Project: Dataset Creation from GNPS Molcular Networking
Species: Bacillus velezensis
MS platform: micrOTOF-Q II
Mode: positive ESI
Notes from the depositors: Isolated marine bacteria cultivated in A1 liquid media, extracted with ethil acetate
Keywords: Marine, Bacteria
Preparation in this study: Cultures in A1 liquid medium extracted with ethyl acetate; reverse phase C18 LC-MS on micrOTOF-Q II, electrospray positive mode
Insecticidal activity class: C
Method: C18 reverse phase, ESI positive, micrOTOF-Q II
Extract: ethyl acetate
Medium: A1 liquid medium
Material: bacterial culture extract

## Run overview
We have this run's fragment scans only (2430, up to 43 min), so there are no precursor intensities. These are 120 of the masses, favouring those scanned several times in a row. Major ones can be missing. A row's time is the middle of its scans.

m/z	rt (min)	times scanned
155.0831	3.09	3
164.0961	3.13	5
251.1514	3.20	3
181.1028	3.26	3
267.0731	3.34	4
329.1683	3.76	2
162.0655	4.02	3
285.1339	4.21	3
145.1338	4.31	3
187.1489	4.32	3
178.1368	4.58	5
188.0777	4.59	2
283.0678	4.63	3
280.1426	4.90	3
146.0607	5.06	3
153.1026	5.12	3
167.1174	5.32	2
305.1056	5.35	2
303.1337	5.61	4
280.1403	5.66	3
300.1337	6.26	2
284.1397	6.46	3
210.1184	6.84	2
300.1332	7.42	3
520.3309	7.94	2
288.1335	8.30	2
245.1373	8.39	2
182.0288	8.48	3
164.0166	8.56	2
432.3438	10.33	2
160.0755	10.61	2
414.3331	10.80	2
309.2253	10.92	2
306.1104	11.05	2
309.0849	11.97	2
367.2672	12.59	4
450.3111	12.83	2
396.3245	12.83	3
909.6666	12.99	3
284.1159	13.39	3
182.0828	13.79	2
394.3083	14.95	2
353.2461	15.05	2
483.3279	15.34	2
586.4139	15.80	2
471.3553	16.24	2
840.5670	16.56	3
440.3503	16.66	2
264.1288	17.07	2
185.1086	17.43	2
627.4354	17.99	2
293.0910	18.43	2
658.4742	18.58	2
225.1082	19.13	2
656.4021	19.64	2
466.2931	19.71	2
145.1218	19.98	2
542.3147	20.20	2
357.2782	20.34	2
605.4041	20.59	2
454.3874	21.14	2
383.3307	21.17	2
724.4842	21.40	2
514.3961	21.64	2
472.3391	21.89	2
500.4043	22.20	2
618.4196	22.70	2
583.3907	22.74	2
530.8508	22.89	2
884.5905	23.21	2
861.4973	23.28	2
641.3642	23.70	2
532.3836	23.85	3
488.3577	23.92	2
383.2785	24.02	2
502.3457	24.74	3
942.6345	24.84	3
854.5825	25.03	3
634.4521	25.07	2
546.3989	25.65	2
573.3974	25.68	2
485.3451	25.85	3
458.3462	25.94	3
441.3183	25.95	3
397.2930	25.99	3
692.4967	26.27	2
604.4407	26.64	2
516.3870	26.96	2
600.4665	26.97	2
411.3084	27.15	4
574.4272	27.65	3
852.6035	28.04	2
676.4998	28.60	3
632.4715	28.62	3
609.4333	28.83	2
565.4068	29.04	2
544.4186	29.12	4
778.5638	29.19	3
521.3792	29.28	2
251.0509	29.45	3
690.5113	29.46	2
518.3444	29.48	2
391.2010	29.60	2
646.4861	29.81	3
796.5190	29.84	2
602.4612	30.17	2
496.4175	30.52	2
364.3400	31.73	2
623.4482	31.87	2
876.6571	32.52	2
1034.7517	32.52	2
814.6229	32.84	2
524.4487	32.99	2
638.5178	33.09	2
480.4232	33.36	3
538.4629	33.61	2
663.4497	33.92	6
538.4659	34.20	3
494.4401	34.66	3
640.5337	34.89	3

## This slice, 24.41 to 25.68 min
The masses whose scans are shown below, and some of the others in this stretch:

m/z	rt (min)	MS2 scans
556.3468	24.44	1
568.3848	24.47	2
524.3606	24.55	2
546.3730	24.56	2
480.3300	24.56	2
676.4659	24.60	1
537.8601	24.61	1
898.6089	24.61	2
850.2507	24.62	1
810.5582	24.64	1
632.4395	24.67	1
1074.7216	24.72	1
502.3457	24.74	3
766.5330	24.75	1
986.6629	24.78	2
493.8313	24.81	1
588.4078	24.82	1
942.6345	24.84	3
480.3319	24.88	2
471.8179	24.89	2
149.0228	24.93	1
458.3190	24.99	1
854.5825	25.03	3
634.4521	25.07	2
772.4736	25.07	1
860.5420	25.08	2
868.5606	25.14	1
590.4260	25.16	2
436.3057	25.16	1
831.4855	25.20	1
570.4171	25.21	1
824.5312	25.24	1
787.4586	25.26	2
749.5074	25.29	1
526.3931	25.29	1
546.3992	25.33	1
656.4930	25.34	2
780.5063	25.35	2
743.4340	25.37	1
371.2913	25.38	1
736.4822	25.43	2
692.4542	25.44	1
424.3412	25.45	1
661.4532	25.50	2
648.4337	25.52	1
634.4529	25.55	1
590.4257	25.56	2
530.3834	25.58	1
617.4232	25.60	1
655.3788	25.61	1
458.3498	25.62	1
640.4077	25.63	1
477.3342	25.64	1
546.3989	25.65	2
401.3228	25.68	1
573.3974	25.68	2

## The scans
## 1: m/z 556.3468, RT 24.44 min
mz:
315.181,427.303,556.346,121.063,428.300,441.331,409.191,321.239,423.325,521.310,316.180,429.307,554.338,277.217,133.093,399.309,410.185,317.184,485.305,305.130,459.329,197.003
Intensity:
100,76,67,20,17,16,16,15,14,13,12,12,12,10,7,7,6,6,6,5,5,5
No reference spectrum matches. No formula scored well. Losses from the precursor: H2O + NH3 to 521.310, C5H7NO3 to 427.303.

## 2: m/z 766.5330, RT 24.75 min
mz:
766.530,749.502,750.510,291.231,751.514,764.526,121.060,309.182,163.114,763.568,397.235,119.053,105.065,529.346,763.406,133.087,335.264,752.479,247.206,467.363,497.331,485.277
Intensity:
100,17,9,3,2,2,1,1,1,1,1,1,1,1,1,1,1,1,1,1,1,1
Likely formula C39H72O13 ([M+NH4]+, ion C39H76NO13+). (p = 0.80).
Ranked candidates for C39H72O13 [M+NH4]+: CCCCCCCCCc1ccc(OCCOCCOCCOCCOCCOCCOCCOCCOCCOCCOCCOCCO)cc1, p=0.48 | CCCCC(CCCC)c1ccc(OCCOCCOCCOCCOCCOCCOCCOCCOCCOCCOCCOCCO)cc1, p=0.06 | CCCCCCC(C)(C)c1ccc(OCCOCCOCCOCCOCCOCCOCCOCCOCCOCCOCCOCCO)cc1, p=0.04 | not listed, p=0.42
Peak assignments: m/z 291.231 C19H31O2+ | m/z 309.182 C21H25O2+ | m/z 397.235 C25H33O4+ | m/z 749.502 C39H73O13+

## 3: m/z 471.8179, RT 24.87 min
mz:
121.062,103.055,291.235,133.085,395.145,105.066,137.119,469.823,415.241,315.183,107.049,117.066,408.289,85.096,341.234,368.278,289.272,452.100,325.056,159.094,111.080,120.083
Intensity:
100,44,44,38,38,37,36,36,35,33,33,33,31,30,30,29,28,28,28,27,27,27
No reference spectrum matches. No formula scored well.

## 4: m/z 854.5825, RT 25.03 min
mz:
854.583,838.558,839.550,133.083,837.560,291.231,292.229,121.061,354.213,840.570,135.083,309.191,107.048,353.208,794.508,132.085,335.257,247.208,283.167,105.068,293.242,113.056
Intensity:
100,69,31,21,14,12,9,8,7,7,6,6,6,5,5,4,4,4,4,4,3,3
Best ion formula, uncertain: C43H84NO15+. This spectrum alone may not be enough to confirm it. (p = 0.63).
Peak assignments: m/z 105.068 C8H9+ | m/z 107.048 C7H7O+ | m/z 283.167 C19H23O2+ | m/z 291.231 C19H31O2+ | m/z 292.229 C18H30NO2+ | m/z 309.191 C14H29O7+ | m/z 335.257 C21H35O3+ | m/z 353.208 C23H29O3+ | m/z 354.213 C15H32NO8+ | m/z 837.560 C43H81O15+ | m/z 840.570 C42H82NO15+ | m/z 854.583 C43H84NO15+ precursor

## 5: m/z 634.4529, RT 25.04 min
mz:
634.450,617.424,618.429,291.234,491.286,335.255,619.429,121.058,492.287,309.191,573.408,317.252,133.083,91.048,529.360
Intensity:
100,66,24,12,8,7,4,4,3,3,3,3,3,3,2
[M+NH4]+ of C33H60O10; best candidate, uncertain: Nonoxynol-9, CCCCCCCCCc1ccc(OCCOCCOCCOCCOCCOCCOCCOCCOCCO)cc1. (p = 0.51).
Ranked candidates for C33H60O10 [M+NH4]+: Nonoxynol-9, CCCCCCCCCc1ccc(OCCOCCOCCOCCOCCOCCOCCOCCOCCO)cc1, p=0.51 | CCC(C)CCC(CC)c1ccc(OCCOCCOCCOCCOCCOCCOCCOCCOCCO)cc1, p=0.08 | CCC(C)CC(C)(CC)c1ccc(OCCOCCOCCOCCOCCOCCOCCOCCOCCO)cc1, p=0.07 | CCCCCCC(C)(C)c1ccc(OCCOCCOCCOCCOCCOCCOCCOCCOCCO)cc1, p=0.03 | not listed, p=0.31
Peak assignments: m/z 291.234 C19H31O2+ | m/z 309.191 C14H29O7+ | m/z 335.255 C21H35O3+ | m/z 491.286 C24H43O10+ | m/z 617.424 C33H61O10+ | m/z 634.450 C33H64NO10+ precursor

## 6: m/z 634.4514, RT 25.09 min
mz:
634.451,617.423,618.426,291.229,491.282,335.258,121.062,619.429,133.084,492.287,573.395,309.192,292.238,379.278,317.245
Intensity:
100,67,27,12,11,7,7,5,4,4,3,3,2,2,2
[M+NH4]+ of C33H60O10; best candidate, uncertain: Nonoxynol-9, CCCCCCCCCc1ccc(OCCOCCOCCOCCOCCOCCOCCOCCOCCO)cc1. (p = 0.53).
Ranked candidates for C33H60O10 [M+NH4]+: Nonoxynol-9, CCCCCCCCCc1ccc(OCCOCCOCCOCCOCCOCCOCCOCCOCCO)cc1, p=0.53 | CCC(C)CCC(CC)c1ccc(OCCOCCOCCOCCOCCOCCOCCOCCOCCO)cc1, p=0.08 | CCC(C)CC(C)(CC)c1ccc(OCCOCCOCCOCCOCCOCCOCCOCCOCCO)cc1, p=0.07 | CCCCCCC(C)(C)c1ccc(OCCOCCOCCOCCOCCOCCOCCOCCOCCO)cc1, p=0.03 | not listed, p=0.29
Peak assignments: m/z 121.062 C8H9O+ | m/z 133.084 C6H13O3+ | m/z 291.229 C19H31O2+ | m/z 335.258 C21H35O3+ | m/z 491.282 C24H43O10+ | m/z 573.395 C31H57O9+ | m/z 617.423 C33H61O10+ | m/z 634.451 C33H64NO10+ precursor

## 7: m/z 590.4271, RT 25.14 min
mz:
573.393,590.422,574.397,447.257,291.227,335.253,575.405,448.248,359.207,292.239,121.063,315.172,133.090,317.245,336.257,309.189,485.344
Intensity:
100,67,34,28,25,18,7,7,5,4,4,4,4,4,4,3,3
Best ion formula, uncertain: C31H60NO9+. (p = 0.57).
Peak assignments: m/z 121.063 C8H9O+ | m/z 291.227 C19H31O2+ | m/z 315.172 C23H23O+ | m/z 359.207 C18H31O7+ | m/z 447.257 C22H39O9+ | m/z 448.248 C21H38NO9+ | m/z 573.393 C31H57O9+ | m/z 590.422 C31H60NO9+ precursor

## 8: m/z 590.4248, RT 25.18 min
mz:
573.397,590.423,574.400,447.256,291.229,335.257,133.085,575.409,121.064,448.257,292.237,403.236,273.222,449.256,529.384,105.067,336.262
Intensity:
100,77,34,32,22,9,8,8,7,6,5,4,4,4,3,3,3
Best ion formula, uncertain: C31H60NO9+. (p = 0.57).
Ranked candidates for C31H56O9 [M+NH4]+: CCCCCCCCCc1ccc(OCCOCCOCCOCCOCCOCCOCCOCCO)cc1, p=0.13 | CCCCCCC(C)(C)c1ccc(OCCOCCOCCOCCOCCOCCOCCOCCO)cc1, p=0.07 | not listed, p=0.80
Peak assignments: m/z 121.064 C8H9O+ | m/z 291.229 C19H31O2+ | m/z 447.256 C22H39O9+ | m/z 573.397 C31H57O9+ | m/z 590.423 C31H60NO9+ precursor

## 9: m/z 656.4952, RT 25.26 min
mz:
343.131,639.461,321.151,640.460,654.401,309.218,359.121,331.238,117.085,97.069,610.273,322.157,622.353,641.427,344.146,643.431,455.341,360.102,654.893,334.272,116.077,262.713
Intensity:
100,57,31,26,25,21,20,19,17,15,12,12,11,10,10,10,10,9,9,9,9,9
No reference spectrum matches. No formula scored well. Losses from the precursor: NH3 to 639.461.

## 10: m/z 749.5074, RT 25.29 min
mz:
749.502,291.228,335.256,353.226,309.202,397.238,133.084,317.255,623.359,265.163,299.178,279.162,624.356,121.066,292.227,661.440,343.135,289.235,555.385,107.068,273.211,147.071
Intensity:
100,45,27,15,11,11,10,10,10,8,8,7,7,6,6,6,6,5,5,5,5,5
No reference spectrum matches. Ranked ion formulas (unconfirmed): C38H74N2O10P+ 0.11. Small ions: 107.068 C4H11O3+.

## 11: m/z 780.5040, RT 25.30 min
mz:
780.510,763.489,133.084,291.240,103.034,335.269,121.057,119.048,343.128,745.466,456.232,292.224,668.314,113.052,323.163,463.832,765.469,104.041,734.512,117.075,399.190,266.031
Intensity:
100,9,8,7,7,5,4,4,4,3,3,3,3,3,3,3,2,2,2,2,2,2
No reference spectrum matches. No formula scored well. Losses from the precursor: H2O + NH3 to 745.466.

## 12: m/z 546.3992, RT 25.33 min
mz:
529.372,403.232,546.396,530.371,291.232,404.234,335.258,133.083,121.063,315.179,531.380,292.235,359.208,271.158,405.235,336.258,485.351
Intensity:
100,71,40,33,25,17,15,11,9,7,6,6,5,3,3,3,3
The ion is C29H56NO8+. (p = 0.92).
Peak assignments: m/z 121.063 C8H9O+ | m/z 291.232 C19H31O2+ | m/z 315.179 C16H27O6+ | m/z 359.208 C18H31O7+ | m/z 403.232 C20H35O8+ | m/z 529.372 C29H53O8+ | m/z 530.371 C28H52NO8+ | m/z 546.396 C29H56NO8+ precursor

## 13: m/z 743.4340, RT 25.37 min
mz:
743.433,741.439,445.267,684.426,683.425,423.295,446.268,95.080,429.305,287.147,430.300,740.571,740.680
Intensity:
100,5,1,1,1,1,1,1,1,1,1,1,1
Best ion formula, uncertain: C37H68KO12+. This ion alone may not settle the call.

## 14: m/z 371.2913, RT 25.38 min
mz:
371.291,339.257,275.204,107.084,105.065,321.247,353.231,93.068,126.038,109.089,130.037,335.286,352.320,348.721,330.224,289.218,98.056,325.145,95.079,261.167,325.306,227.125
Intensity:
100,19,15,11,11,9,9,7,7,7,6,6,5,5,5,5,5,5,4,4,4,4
Best ion formula, uncertain: C25H39O2+. Possibly formed in the source.

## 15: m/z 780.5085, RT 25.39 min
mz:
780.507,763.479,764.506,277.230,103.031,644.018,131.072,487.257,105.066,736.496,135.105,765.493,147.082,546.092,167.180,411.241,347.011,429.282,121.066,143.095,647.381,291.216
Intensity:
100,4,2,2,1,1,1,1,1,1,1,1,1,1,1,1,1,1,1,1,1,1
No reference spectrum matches. No formula scored well. Losses from the precursor: NH3 to 763.479. Small ions: 167.180 C12H23+.

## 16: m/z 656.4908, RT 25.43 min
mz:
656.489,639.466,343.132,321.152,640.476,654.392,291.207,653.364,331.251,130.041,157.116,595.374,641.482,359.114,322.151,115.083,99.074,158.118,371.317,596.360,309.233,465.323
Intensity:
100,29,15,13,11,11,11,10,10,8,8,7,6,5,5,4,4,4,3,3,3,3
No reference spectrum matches. No formula scored well. Losses from the precursor: NH3 to 639.466.

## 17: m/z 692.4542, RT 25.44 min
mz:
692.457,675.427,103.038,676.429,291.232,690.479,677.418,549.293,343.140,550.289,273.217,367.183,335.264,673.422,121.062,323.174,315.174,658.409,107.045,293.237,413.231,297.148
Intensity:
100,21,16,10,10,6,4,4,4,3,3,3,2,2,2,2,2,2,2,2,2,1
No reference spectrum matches. No formula scored well. Losses from the precursor: NH3 to 675.427. Small ions: 103.038 C4H7O3+.

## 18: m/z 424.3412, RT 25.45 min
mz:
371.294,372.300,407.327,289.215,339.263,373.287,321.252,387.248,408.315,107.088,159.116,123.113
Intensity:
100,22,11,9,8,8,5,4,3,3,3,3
Likely formula C25H42O4 ([M+NH4]+, ion C25H46NO4+). (p = 0.82). Class: Steroids and steroid derivatives.
Peak assignments: m/z 339.263 C24H35O+ | m/z 371.294 C25H39O2+

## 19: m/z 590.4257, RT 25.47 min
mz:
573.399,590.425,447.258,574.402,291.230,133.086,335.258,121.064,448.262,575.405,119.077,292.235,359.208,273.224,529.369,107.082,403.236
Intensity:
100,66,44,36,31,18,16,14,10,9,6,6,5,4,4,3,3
Best ion formula, uncertain: C31H60NO9+. (p = 0.57).
Ranked candidates for C31H56O9 [M+NH4]+: CCCCCCCCCc1ccc(OCCOCCOCCOCCOCCOCCOCCOCCO)cc1, p=0.13 | CCCCCCC(C)(C)c1ccc(OCCOCCOCCOCCOCCOCCOCCOCCO)cc1, p=0.07 | not listed, p=0.80
Peak assignments: m/z 121.064 C8H9O+ | m/z 291.230 C19H31O2+ | m/z 359.208 C18H31O7+ | m/z 447.258 C22H39O9+ | m/z 573.399 C31H57O9+ | m/z 590.425 C31H60NO9+ precursor

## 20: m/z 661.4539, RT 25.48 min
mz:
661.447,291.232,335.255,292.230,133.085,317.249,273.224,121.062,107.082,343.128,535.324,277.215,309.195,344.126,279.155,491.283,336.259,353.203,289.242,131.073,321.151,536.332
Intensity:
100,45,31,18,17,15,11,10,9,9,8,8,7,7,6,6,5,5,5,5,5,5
Best ion formula, uncertain: C35H65O11+. This ion alone may not settle the call. (p = 0.55).
Peak assignments: m/z 121.062 C8H9O+ | m/z 133.085 C6H13O3+ | m/z 277.215 C18H29O2+ | m/z 279.155 C16H23O4+ | m/z 291.232 C19H31O2+ | m/z 317.249 C21H33O2+ | m/z 321.151 C14H25O8+ | m/z 335.255 C21H35O3+ | m/z 491.283 C24H43O10+ | m/z 661.447 C35H65O11+ precursor

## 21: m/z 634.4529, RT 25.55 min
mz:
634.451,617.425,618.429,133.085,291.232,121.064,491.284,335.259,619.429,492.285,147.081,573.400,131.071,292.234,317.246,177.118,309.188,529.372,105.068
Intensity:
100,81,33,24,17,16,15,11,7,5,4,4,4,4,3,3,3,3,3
[M+NH4]+ of C33H60O10; best candidate, uncertain: Nonoxynol-9, CCCCCCCCCc1ccc(OCCOCCOCCOCCOCCOCCOCCOCCOCCO)cc1. (p = 0.52).
Ranked candidates for C33H60O10 [M+NH4]+: Nonoxynol-9, CCCCCCCCCc1ccc(OCCOCCOCCOCCOCCOCCOCCOCCOCCO)cc1, p=0.52 | CCC(C)CCC(CC)c1ccc(OCCOCCOCCOCCOCCOCCOCCOCCOCCO)cc1, p=0.08 | CCC(C)CC(C)(CC)c1ccc(OCCOCCOCCOCCOCCOCCOCCOCCOCCO)cc1, p=0.07 | CCCCCCC(C)(C)c1ccc(OCCOCCOCCOCCOCCOCCOCCOCCOCCO)cc1, p=0.03 | not listed, p=0.30
Peak assignments: m/z 121.064 C8H9O+ | m/z 131.071 C6H11O3+ | m/z 133.085 C6H13O3+ | m/z 147.081 C10H11O+ | m/z 291.232 C19H31O2+ | m/z 491.284 C24H43O10+ | m/z 573.400 C31H57O9+ | m/z 617.425 C33H61O10+ | m/z 634.451 C33H64NO10+ precursor

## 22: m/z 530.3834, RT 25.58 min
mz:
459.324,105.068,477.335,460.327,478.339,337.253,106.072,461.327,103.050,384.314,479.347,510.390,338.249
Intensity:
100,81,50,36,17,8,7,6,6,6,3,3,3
Likely formula C32H48O5 ([M+NH4]+, ion C32H52NO5+). (p = 0.96).
Ranked candidates for C32H48O5 [M+NH4]+: Cc1ccc(COC(=O)CCC(C)C2CCC3C4C(O)CC5CC(O)CCC5(C)C4CC(O)C23C)cc1, p=0.16 | CC(CCC(=O)OCCc1ccccc1)C1CCC2C3C(O)CC4CC(O)CCC4(C)C3CC(O)C12C (in silico), p=0.11 | not listed, p=0.73
Peak assignments: m/z 105.068 C8H9+ | m/z 337.253 C24H33O+ | m/z 459.324 C32H43O2+ | m/z 477.335 C32H45O3+

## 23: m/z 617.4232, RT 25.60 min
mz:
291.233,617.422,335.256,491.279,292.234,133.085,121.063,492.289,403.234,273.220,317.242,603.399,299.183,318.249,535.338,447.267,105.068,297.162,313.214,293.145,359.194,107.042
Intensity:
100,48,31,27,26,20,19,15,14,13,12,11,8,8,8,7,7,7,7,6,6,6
Elutes with scan 21, and the two masses fit one molecule, C33H60O10, as [M+NH4]+ there and [M+H]+ here. That would make the ion C33H61O10+.
Ranked candidates for C33H60O10 [M+H]+: Nonoxynol-9, CCCCCCCCCc1ccc(OCCOCCOCCOCCOCCOCCOCCOCCOCCO)cc1, p=0.22 | CCC(C)CC(C)(CC)c1ccc(OCCOCCOCCOCCOCCOCCOCCOCCOCCO)cc1, p=0.05 | CCCCCCCCCc1ccccc1OCCOCCOCCOCCOCCOCCOCCOCCOCCO, p=0.05 | CCC(C)CCC(CC)c1ccc(OCCOCCOCCOCCOCCOCCOCCOCCOCCO)cc1, p=0.03 | CCCCCCC(C)(C)c1ccc(OCCOCCOCCOCCOCCOCCOCCOCCOCCO)cc1, p=0.03 | not listed, p=0.62
Peak assignments: m/z 105.068 C8H9+ | m/z 121.063 C8H9O+ | m/z 133.085 C6H13O3+ | m/z 273.220 C19H29O+ | m/z 291.233 C19H31O2+ | m/z 297.162 C23H21+ | m/z 299.183 C16H27O5+ | m/z 313.214 C21H29O2+ | m/z 335.256 C21H35O3+ | m/z 403.234 C20H35O8+ | m/z 491.279 C24H43O10+ | m/z 617.422 C33H61O10+ precursor

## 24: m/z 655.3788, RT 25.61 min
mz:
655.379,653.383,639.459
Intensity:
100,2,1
Comes out with scan 21, and the two masses fit one molecule, C33H60O10, as [M+NH4]+ there and [M+K]+ here. The ion is then C33H60KO10+.

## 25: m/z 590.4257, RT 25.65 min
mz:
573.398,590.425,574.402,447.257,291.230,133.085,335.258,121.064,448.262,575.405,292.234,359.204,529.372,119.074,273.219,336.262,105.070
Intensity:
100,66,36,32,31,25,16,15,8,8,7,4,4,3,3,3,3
Best ion formula, uncertain: C31H60NO9+. (p = 0.57).
Ranked candidates for C31H56O9 [M+NH4]+: CCCCCCCCCc1ccc(OCCOCCOCCOCCOCCOCCOCCOCCO)cc1, p=0.13 | CCCCCCC(C)(C)c1ccc(OCCOCCOCCOCCOCCOCCOCCOCCO)cc1, p=0.07 | not listed, p=0.80
Peak assignments: m/z 121.064 C8H9O+ | m/z 291.230 C19H31O2+ | m/z 359.204 C18H31O7+ | m/z 447.257 C22H39O9+ | m/z 573.398 C31H57O9+ | m/z 590.425 C31H60NO9+ precursor

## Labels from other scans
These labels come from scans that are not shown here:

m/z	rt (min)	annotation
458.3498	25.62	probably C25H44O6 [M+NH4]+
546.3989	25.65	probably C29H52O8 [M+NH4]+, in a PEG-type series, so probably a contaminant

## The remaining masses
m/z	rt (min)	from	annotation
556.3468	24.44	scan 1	unlabelled
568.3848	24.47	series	probably an ethoxylated polymer, in a series 44.026 Da apart in neutral mass
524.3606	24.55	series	probably an ethoxylated polymer, in a series 44.026 Da apart in neutral mass
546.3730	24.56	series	probably an ethoxylated polymer, in a series 44.026 Da apart in neutral mass
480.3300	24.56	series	probably an ethoxylated polymer, in a series 44.026 Da apart in neutral mass
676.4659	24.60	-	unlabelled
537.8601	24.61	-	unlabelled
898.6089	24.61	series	probably an ethoxylated polymer, in a series 44.026 Da apart in neutral mass
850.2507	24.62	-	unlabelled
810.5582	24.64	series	probably an ethoxylated polymer, in a series 44.026 Da apart in neutral mass
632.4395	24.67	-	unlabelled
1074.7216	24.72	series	probably an ethoxylated polymer, in a series 44.026 Da apart in neutral mass
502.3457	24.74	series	probably an ethoxylated polymer, in a series 44.026 Da apart in neutral mass
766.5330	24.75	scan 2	probably C39H72O13 [M+NH4]+, in a PEG-type series, so probably a contaminant
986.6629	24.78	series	probably an ethoxylated polymer, in a series 44.026 Da apart in neutral mass
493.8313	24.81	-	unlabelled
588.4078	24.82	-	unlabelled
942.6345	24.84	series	probably an ethoxylated polymer, in a series 44.026 Da apart in neutral mass
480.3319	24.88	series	probably an ethoxylated polymer, in a series 44.026 Da apart in neutral mass
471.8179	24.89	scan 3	unlabelled
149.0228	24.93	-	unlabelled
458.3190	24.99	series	probably an ethoxylated polymer, in a series 44.026 Da apart in neutral mass
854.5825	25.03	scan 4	tentatively C43H84NO15+, in a PEG-type series, so probably a contaminant
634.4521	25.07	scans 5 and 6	tentatively Nonoxynol-9, C33H60O10 [M+NH4]+, usually a lab contaminant
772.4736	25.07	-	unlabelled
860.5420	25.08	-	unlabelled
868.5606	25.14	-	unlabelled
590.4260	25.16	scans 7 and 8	tentatively C31H60NO9+, in a PEG-type series, so probably a contaminant
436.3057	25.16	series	probably an ethoxylated polymer, in a series 44.026 Da apart in neutral mass
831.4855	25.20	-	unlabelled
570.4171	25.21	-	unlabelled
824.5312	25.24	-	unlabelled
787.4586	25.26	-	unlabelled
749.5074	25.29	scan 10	unlabelled
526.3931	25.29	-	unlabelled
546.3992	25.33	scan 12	C29H56NO8+, in a PEG-type series, so probably a contaminant
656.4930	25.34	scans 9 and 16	unlabelled
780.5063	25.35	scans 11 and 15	unlabelled
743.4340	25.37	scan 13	tentatively C37H68KO12+
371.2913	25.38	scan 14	tentatively C25H39O2+
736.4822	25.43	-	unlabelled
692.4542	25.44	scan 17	unlabelled
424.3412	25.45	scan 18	probably C25H42O4 [M+NH4]+
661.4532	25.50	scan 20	tentatively C35H65O11+
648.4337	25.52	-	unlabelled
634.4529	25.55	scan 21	tentatively Nonoxynol-9, C33H60O10 [M+NH4]+, usually a lab contaminant
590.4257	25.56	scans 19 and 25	tentatively C31H60NO9+, in a PEG-type series, so probably a contaminant
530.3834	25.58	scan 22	probably C32H48O5 [M+NH4]+
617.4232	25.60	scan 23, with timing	probably [M+H]+ of the molecule that gives 634.4529 (tentatively Nonoxynol-9), usually a lab contaminant
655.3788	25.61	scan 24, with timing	probably [M+K]+ of the molecule that gives 634.4529 (tentatively Nonoxynol-9), usually a lab contaminant
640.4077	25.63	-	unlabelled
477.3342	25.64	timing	probably [M+H-2H2O]+ of the molecule that gives 530.3834 (C32H48O5)
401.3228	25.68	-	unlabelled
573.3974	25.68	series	probably an ethoxylated polymer, in a series 44.026 Da apart in neutral mass

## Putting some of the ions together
- At 25.55 min, 3 masses probably come from one molecule, tentatively Nonoxynol-9 (C33H60O10), usually a lab contaminant: 634.4529 [M+NH4]+, 617.4232 [M+H]+ and 655.3788 [M+K]+.
- At 25.58 min, 2 masses probably come from one molecule, C32H48O5: 530.3834 [M+NH4]+ and 477.3342 [M+H-2H2O]+.